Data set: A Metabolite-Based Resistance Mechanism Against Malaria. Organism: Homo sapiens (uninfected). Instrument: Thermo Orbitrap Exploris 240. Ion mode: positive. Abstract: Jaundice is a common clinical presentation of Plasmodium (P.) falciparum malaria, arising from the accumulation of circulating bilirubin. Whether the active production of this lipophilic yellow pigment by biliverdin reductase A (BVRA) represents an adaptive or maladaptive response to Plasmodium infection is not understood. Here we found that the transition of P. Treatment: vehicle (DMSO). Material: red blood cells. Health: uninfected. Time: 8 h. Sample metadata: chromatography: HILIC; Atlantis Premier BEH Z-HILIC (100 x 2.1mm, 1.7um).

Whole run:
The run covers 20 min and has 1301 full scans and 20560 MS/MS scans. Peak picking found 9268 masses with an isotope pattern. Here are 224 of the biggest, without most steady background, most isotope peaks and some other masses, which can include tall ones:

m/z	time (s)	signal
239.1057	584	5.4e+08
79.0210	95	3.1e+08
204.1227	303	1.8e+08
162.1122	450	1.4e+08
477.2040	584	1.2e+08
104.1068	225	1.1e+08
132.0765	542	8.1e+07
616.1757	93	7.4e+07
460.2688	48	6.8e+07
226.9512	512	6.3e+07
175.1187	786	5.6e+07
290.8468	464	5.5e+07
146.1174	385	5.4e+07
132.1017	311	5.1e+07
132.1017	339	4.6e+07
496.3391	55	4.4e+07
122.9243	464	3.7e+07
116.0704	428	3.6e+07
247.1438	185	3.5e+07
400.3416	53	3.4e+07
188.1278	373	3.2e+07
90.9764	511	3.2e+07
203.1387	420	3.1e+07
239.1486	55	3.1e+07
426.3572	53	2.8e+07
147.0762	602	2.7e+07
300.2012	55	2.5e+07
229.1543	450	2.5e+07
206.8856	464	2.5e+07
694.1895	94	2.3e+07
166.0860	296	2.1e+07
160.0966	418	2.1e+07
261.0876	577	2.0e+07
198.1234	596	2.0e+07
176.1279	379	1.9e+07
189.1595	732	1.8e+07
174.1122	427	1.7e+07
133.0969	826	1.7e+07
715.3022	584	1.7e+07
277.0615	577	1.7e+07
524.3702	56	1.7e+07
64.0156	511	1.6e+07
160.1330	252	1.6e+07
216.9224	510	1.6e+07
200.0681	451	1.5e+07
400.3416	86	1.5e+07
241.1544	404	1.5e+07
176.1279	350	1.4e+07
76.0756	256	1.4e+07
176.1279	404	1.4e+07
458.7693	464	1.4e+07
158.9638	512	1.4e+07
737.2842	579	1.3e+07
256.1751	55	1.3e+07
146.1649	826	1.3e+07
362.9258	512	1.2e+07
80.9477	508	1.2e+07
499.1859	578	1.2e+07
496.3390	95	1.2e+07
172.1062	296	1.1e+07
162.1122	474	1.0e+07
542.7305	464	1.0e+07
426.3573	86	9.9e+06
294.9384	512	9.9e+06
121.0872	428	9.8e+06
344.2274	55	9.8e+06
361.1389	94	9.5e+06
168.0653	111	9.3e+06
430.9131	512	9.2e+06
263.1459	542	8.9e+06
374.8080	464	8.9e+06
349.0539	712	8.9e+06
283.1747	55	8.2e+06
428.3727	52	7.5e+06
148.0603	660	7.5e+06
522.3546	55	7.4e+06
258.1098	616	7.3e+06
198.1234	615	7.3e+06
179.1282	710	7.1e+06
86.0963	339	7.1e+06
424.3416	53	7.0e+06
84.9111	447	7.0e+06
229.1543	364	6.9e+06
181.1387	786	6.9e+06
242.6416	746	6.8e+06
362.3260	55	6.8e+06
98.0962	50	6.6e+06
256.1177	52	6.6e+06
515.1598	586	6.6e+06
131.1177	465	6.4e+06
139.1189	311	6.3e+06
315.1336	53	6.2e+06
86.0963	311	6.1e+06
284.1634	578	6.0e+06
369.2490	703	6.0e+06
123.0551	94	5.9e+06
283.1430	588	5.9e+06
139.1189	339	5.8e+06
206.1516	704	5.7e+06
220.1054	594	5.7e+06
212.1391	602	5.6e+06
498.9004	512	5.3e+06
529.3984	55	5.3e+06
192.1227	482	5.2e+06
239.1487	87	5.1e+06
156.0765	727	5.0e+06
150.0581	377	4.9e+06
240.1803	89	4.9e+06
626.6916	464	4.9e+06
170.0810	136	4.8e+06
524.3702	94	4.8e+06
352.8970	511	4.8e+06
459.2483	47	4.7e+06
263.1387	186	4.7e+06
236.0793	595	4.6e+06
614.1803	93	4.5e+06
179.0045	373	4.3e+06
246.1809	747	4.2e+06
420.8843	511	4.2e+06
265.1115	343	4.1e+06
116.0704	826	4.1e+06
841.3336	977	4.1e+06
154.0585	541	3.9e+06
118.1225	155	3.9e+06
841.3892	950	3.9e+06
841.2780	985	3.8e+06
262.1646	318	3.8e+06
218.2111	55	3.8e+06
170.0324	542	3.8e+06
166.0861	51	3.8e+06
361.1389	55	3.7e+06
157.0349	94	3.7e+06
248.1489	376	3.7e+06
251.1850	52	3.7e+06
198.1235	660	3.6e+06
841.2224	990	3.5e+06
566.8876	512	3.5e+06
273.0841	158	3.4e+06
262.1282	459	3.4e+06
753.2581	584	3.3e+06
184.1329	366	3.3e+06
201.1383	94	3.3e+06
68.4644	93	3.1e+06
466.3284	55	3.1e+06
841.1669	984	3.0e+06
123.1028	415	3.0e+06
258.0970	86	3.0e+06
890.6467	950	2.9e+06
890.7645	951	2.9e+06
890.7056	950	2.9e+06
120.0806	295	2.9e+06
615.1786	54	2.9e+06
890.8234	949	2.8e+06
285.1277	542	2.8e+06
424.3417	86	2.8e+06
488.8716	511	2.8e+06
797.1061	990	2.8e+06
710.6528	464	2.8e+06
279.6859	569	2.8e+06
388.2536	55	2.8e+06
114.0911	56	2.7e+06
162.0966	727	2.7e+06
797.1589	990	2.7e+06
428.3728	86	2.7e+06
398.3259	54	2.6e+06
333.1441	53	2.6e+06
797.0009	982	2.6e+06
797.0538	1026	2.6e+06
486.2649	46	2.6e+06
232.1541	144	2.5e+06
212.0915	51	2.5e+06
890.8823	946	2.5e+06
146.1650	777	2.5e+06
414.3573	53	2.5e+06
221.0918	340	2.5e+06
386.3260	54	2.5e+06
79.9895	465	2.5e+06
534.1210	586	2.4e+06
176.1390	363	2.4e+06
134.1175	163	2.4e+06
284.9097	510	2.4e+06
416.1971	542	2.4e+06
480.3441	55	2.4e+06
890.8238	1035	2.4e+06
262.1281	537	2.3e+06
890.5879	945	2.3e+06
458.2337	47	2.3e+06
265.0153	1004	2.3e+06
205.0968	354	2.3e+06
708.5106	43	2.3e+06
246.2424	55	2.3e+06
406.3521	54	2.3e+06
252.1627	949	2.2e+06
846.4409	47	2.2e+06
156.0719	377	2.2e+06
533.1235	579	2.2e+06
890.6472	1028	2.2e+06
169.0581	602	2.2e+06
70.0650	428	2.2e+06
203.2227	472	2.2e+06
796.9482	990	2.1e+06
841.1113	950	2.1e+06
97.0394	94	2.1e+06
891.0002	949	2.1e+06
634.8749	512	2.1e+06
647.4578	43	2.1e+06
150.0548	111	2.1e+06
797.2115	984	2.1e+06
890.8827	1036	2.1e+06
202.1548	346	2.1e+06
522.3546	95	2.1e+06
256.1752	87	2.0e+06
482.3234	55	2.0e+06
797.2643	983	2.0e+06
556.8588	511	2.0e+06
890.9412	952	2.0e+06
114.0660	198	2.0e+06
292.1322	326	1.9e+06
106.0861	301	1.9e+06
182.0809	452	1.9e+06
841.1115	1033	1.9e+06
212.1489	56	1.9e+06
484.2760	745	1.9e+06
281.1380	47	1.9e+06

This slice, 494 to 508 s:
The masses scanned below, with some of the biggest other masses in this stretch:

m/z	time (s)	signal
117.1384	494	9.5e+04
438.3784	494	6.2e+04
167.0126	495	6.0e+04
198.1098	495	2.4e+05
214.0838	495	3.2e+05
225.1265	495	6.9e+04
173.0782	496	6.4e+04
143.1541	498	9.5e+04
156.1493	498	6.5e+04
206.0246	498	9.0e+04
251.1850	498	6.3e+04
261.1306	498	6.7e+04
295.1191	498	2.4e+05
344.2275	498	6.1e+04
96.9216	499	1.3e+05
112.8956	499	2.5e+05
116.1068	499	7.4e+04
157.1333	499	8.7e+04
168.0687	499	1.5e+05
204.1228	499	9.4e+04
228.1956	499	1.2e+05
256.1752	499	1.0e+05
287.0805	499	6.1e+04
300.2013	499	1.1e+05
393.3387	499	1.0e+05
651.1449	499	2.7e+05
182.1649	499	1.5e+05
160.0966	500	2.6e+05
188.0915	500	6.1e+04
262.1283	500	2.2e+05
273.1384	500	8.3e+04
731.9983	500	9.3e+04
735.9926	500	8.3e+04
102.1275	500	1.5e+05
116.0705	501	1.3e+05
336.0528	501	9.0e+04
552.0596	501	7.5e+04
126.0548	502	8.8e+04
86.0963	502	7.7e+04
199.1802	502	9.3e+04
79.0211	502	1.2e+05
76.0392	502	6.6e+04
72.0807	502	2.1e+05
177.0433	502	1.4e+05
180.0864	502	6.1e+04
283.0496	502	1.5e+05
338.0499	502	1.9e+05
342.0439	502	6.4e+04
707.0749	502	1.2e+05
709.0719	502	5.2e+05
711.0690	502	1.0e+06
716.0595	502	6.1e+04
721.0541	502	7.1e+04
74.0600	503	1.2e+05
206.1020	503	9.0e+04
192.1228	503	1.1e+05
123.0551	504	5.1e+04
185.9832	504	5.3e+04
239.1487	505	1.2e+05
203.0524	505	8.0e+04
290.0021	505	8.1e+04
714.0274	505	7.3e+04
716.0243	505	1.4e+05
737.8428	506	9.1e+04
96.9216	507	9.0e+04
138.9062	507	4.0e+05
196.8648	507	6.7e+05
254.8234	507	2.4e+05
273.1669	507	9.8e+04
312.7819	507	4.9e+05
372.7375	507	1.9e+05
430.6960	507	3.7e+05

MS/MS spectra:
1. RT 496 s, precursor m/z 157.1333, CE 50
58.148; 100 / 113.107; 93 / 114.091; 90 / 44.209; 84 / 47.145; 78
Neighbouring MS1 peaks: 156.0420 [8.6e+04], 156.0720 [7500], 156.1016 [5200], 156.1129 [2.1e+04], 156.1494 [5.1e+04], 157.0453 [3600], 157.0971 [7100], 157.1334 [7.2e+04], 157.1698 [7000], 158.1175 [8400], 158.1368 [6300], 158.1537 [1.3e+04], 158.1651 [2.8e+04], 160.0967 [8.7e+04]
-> C8H17N2O+; most likely C8H16N2O as [M+H]+. No structure assigned. Much of the strong signal is not assigned to this ion.

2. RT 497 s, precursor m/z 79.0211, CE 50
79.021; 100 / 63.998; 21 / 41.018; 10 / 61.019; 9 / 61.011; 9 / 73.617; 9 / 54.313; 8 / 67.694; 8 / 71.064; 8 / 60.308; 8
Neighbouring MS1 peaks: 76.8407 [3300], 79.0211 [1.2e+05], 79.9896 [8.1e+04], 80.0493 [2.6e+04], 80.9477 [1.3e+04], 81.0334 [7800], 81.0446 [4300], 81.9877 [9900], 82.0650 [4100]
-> [M+H]+ of C2H6OS; a weak lead is Dimethyl sulfoxide, C[S+](C)[O-] or something close to it.

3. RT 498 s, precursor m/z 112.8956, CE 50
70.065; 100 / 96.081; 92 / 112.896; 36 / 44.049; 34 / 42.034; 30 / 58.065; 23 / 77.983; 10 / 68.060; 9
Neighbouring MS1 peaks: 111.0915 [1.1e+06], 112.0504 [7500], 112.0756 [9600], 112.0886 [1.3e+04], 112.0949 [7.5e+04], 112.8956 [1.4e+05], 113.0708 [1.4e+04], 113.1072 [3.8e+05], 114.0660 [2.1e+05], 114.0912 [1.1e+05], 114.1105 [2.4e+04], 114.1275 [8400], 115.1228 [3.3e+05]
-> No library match. No confident formula. The spectrum may be mixed.

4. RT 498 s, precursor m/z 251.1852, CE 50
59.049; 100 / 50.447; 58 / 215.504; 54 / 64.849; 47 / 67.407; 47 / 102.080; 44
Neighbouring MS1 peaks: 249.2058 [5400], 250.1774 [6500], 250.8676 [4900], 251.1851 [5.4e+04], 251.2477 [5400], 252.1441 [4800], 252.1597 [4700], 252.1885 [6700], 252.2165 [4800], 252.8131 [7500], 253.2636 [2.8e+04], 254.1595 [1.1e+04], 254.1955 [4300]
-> Tentative composition C12H27O5+. This scan alone may not settle the call. Much of the strong signal is not assigned to this ion.

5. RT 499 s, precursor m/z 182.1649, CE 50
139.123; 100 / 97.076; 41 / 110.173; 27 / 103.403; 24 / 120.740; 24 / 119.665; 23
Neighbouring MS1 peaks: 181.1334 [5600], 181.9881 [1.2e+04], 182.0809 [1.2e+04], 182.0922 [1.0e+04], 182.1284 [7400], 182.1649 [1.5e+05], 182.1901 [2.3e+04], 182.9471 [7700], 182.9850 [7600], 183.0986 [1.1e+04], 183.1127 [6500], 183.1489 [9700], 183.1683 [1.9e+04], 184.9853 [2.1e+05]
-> Ion formula C10H20N3+; adduct and structure open.

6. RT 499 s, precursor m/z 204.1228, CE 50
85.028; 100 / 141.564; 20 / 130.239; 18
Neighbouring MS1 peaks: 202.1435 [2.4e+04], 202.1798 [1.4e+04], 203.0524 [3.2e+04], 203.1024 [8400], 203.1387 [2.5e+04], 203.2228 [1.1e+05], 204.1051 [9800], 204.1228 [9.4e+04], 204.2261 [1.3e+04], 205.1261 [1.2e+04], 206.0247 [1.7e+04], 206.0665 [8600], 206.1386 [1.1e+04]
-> Ion formula C9H18NO4+; adduct and structure open. This scan alone may not settle the call.

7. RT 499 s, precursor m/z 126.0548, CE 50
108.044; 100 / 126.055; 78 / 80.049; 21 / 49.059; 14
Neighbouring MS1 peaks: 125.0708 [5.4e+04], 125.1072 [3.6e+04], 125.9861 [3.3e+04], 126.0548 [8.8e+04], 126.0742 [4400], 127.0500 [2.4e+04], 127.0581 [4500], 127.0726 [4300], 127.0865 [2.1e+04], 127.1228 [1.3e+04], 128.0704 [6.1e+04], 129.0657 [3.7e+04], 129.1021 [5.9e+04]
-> C6H8NO2+; most likely C6H7NO2 as [M+H]+. No structure assigned.

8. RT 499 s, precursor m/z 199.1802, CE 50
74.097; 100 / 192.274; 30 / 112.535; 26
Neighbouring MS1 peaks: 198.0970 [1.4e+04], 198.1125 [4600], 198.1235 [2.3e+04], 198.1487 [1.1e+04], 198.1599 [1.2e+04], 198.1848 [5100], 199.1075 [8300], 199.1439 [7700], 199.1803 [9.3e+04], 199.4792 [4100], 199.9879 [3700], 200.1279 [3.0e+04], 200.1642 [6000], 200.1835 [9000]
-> C11H23N2O+; most likely C11H22N2O as [M+H]+. No structure assigned. This scan alone may not settle the call.
Candidates for C11H22N2O [M+H]+, with the chance of each:
3-cyclohexyl-1,1-diethylurea, CCN(CC)C(=O)NC1CCCCC1 0.18
other 0.82

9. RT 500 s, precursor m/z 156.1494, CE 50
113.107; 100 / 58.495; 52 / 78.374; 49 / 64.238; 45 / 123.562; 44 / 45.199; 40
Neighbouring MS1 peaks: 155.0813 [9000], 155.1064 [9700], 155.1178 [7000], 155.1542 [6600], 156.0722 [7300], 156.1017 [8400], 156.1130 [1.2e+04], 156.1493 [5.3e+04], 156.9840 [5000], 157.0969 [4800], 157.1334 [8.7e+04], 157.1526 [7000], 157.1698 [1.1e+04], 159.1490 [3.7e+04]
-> Ion formula C8H18N3+; adduct and structure open. This scan alone may not settle the call. Much of the strong signal is not assigned to this ion.

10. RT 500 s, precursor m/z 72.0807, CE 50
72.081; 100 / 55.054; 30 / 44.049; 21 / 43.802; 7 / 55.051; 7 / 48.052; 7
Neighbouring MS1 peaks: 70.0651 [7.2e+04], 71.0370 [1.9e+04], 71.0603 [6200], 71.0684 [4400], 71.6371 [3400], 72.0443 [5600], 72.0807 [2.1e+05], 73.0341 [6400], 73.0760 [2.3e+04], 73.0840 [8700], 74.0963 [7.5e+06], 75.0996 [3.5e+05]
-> C4H10N+; most likely C4H9N as [M+H]+. No structure assigned.
Candidates, with the chance of each:
Pyrrolidine, C1CCNC1 as [M+H]+ 0.08
butan-1-imine, CCCC=N as [M+H]+ 0.03
2,3-dimethylaziridine, CC1NC1C as [M+H]+ 0.03
1-aminobutan-2-ol, CCC(O)CN as [M+H-H2O]+ 0.03
other 0.83

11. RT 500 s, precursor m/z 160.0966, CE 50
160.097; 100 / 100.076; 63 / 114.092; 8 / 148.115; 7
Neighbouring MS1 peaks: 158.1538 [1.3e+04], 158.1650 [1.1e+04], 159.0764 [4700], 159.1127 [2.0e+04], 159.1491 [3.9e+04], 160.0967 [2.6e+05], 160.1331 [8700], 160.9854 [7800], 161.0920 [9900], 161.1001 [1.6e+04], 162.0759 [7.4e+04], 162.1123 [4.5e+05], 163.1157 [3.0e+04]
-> C7H14NO3+; most likely C7H13NO3 as [M+H]+. No structure assigned.
Candidates for C7H13NO3 [M+H]+, with the chance of each:
C2:0 N-Acyl 5-aminovaleric acid, CC(=O)NCCCCC(=O)O 0.14
(2-amino-3-oxopentyl) acetate, CCC(=O)C(N)COC(C)=O 0.03
other 0.83

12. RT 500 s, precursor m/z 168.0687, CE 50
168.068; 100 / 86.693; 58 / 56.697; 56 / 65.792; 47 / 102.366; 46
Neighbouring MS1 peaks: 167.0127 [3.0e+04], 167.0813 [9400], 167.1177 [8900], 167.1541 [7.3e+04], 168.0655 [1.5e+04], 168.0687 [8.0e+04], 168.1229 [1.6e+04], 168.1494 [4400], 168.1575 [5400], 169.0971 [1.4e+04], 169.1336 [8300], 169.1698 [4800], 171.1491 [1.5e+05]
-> Tentative composition C5H14NO3S+. This scan alone may not settle the call. Much of the strong signal is not assigned to this ion.

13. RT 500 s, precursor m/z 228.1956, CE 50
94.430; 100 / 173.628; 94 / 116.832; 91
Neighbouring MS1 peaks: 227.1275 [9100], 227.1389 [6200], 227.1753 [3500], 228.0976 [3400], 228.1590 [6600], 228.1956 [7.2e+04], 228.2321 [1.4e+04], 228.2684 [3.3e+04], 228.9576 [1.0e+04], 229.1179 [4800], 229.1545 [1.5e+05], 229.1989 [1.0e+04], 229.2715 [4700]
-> Ion formula C13H26NO2+; adduct and structure open. This scan alone may not settle the call. Much of the strong signal is not assigned to this ion.

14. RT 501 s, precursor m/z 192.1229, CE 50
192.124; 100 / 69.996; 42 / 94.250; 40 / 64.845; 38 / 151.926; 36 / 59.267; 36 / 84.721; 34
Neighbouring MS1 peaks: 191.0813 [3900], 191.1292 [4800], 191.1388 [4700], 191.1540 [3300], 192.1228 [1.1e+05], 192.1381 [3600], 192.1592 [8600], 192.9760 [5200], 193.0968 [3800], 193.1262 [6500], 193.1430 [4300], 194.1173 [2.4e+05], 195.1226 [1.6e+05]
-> Ion formula C8H18NO4+; adduct and structure open. This scan alone may not settle the call. Much of the strong signal is not assigned to this ion.

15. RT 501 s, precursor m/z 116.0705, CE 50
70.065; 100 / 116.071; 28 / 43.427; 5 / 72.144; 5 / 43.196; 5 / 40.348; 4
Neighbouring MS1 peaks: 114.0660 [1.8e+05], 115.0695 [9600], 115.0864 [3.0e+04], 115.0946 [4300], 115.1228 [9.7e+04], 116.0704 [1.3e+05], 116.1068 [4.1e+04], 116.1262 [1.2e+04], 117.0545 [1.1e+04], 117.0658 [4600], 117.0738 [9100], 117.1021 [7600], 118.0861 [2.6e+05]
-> C5H10NO2+; most likely C5H9NO2 as [M+H]+. No structure assigned. This scan alone may not settle the call.
Candidates for C5H9NO2 [M+H]+, with the chance of each:
Proline, O=C(O)C1CCCN1 0.33
other 0.67

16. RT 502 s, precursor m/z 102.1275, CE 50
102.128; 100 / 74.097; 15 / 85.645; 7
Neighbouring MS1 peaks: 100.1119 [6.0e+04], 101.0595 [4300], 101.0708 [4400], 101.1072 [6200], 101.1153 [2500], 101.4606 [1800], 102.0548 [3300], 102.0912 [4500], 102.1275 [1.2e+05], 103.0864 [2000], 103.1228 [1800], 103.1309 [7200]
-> [M+H]+ of C6H15N, probably Triethylamine, CCN(CC)CC. This scan alone may not settle the call.
Candidates for C6H15N [M+H]+, with the chance of each:
Triethylamine, CCN(CC)CC 0.72
other 0.28

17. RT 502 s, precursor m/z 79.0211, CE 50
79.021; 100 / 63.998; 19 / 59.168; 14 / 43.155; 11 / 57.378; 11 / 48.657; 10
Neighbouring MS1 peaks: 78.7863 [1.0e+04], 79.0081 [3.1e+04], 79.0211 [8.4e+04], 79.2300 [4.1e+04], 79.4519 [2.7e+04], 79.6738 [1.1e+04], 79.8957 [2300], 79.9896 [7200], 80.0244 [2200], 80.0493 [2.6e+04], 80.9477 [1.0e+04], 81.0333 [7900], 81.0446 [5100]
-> Ion formula C2H7OS+; adduct and structure open. This scan alone may not settle the call. The spectrum may be mixed.

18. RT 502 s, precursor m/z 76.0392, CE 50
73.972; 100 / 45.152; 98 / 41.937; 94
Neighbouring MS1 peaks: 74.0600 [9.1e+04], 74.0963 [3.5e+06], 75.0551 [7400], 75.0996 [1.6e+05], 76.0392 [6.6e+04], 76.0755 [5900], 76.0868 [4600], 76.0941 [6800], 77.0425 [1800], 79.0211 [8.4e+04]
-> Tentative composition C2H6NO2+. This scan alone may not settle the call. Much of the strong signal is not assigned to this ion.

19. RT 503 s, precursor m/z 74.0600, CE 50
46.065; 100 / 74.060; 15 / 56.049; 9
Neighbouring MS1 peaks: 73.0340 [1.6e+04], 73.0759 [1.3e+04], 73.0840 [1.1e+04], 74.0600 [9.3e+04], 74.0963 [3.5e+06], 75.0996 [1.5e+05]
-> Tentatively Dimethylformamide, CN(C)C=O (C3H7NO, [M+H]+). The spectrum may be mixed.
Candidates for C3H7NO [M+H]+, with the chance of each:
Dimethylformamide, CN(C)C=O 0.53
N-Methylacetamide, CNC(C)=O 0.13
Aminoacetone, CC(=O)CN 0.04
Propanamide, CCC(N)=O 0.03
other 0.27

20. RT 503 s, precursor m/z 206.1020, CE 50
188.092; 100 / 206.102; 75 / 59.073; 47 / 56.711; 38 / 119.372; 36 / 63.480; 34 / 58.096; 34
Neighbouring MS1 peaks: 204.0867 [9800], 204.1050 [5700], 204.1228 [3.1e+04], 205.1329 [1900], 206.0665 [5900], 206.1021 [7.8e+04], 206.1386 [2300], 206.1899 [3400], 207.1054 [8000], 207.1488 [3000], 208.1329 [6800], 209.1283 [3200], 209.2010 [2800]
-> Tentative composition C8H16NO5+. This scan alone may not settle the call.
Candidates for C8H15NO5 [M+H]+, with the chance of each:
uniflorine A, OC1CN2CC(O)C(O)C2C(O)C1O 0.24
OC1CN2CC(O)C(O)C(O)C2CO1 0.03
other 0.73

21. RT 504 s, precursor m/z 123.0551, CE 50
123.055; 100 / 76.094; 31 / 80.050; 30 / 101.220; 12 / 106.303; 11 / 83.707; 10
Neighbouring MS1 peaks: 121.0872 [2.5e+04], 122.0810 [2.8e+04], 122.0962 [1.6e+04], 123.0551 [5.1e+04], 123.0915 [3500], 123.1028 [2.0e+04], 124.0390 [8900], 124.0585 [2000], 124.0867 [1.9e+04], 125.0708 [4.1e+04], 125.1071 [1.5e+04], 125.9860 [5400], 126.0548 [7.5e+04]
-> Ion formula C6H7N2O+; adduct and structure open. This scan alone may not settle the call.

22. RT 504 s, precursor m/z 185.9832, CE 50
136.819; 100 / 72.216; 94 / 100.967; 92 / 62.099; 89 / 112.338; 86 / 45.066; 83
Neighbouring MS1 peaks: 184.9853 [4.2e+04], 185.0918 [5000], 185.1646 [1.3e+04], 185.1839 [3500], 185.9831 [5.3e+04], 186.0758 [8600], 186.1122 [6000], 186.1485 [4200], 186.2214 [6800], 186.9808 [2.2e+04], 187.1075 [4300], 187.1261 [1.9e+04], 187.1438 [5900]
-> Likely inorganic or metal-containing ion. This scan alone may not settle the call.

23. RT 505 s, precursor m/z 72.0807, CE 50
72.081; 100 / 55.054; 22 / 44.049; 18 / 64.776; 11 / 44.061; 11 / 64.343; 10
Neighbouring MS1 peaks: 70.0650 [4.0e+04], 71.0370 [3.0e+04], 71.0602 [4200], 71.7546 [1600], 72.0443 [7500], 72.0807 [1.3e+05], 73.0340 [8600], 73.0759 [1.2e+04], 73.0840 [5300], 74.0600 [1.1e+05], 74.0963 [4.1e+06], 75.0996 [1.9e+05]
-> C4H10N+; most likely C4H9N as [M+H]+. No structure assigned.
Candidates for C4H9N [M+H]+, with the chance of each:
Pyrrolidine, C1CCNC1 0.18
other 0.82

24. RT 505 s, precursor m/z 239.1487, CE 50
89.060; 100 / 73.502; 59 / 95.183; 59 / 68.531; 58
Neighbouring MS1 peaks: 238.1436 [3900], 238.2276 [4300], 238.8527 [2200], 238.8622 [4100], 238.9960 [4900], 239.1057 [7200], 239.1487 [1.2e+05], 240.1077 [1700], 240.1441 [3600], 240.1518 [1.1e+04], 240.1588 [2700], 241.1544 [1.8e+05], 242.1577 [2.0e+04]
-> Ion formula C10H23O6+; adduct and structure open. This scan alone may not settle the call. Much of the strong signal is not assigned to this ion.

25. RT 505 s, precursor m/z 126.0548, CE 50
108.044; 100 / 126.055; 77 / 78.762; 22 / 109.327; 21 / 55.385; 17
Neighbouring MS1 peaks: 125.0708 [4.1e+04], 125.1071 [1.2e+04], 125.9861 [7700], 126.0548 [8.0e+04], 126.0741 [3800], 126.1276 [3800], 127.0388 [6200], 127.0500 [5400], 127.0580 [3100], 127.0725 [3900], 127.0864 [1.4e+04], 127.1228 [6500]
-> C6H8NO2+; most likely C6H7NO2 as [M+H]+. No structure assigned. This scan alone may not settle the call.

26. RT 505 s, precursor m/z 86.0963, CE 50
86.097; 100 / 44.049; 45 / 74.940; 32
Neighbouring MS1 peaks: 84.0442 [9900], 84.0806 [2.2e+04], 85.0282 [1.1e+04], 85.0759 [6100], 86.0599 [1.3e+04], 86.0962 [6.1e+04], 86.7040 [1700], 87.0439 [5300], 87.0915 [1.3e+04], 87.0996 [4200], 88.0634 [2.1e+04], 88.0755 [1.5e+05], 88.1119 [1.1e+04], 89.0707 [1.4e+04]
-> C5H12N+; most likely C5H11N as [M+H]+. No structure assigned. This scan alone may not settle the call.
Candidates, with the chance of each:
Piperidine, C1CCNCC1 as [M+H]+ 0.28
4-aminopentan-2-ol, CC(N)CC(C)O as [M+H-H2O]+ 0.05
3-methylbutan-1-imine, CC(C)CC=N as [M+H]+ 0.03
other 0.64

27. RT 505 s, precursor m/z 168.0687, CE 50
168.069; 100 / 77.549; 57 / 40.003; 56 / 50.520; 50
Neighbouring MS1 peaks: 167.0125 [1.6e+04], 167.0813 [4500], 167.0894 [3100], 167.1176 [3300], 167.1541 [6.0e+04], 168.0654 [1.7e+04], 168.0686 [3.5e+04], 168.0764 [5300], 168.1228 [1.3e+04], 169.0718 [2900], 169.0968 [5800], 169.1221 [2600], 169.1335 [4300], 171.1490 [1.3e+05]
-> Tentative composition C5H14NO3S+. This scan alone may not settle the call. Much of the strong signal is not assigned to this ion. The spectrum may be mixed.

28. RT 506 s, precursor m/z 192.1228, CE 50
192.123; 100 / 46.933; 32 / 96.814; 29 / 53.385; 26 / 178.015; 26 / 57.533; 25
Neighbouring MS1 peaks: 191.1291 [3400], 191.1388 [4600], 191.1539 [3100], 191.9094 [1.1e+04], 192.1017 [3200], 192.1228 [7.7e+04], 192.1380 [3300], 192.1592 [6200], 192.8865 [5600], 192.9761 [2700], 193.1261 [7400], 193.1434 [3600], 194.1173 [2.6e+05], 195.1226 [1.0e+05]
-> Ion formula C8H18NO4+; adduct and structure open. This scan alone may not settle the call. Much of the strong signal is not assigned to this ion.

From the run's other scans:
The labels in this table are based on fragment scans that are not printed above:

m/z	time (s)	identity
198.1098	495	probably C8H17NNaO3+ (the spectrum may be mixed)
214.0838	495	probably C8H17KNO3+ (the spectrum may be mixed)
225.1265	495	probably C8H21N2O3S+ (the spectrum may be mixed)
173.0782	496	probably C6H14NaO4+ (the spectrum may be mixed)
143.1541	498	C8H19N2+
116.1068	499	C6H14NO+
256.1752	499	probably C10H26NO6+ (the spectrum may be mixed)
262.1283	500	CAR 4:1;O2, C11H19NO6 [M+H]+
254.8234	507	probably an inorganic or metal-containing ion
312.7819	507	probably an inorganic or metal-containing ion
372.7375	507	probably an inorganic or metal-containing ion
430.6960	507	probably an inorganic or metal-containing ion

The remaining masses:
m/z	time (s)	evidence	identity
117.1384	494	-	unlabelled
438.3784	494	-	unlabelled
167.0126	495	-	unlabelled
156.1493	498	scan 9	probably C8H18N3+ (the spectrum may be mixed)
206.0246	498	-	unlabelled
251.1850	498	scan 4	tentatively C12H27O5+ (the spectrum may be mixed)
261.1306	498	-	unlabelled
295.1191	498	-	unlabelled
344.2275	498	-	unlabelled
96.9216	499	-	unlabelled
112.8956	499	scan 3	unlabelled
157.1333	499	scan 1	probably C8H16N2O [M+H]+ (the spectrum may be mixed)
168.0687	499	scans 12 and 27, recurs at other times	tentatively C5H14NO3S+ (the spectrum may be mixed) (perhaps background, or a peak's tail)
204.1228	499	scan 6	probably C9H18NO4+
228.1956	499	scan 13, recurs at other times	probably C13H26NO2+ (the spectrum may be mixed) (perhaps background, or a peak's tail)
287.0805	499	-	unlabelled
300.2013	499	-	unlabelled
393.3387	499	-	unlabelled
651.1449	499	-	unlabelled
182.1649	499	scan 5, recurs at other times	C10H20N3+ (perhaps background, or a peak's tail)
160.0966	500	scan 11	probably C7H13NO3 [M+H]+
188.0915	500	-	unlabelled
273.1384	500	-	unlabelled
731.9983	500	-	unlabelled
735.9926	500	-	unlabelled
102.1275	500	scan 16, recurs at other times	likely Triethylamine, C6H15N [M+H]+, usually a lab contaminant (perhaps background, or a peak's tail)
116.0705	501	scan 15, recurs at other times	probably C5H9NO2 [M+H]+ (perhaps background, or a peak's tail)
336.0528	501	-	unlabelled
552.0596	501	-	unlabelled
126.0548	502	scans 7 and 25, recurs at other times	probably C6H7NO2 [M+H]+ (perhaps background, or a peak's tail)
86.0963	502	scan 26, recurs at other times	probably C5H11N [M+H]+ (perhaps background, or a peak's tail)
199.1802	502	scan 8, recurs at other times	probably C11H22N2O [M+H]+ (perhaps background, or a peak's tail)
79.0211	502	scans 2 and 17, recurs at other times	tentatively Dimethyl sulfoxide or an isomer, C2H6OS [M+H]+, usually a lab contaminant (perhaps background, or a peak's tail)
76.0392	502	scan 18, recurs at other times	tentatively C2H6NO2+ (the spectrum may be mixed) (perhaps background, or a peak's tail)
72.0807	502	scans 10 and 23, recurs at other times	probably C4H9N [M+H]+ (perhaps background, or a peak's tail)
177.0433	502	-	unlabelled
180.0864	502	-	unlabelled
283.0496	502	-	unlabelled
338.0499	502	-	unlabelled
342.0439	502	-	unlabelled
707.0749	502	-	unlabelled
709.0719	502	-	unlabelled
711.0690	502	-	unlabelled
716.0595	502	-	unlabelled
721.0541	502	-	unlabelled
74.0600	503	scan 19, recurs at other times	tentatively Dimethylformamide, C3H7NO [M+H]+ (the spectrum may be mixed), usually a lab contaminant (perhaps background, or a peak's tail)
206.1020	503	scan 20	tentatively C8H16NO5+
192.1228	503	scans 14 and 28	probably C8H18NO4+ (the spectrum may be mixed)
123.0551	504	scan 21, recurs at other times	probably C6H7N2O+ (perhaps background, or a peak's tail)
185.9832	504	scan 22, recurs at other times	probably an inorganic or metal-containing ion (perhaps background, or a peak's tail)
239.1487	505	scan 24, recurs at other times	probably C10H23O6+ (the spectrum may be mixed) (perhaps background, or a peak's tail)
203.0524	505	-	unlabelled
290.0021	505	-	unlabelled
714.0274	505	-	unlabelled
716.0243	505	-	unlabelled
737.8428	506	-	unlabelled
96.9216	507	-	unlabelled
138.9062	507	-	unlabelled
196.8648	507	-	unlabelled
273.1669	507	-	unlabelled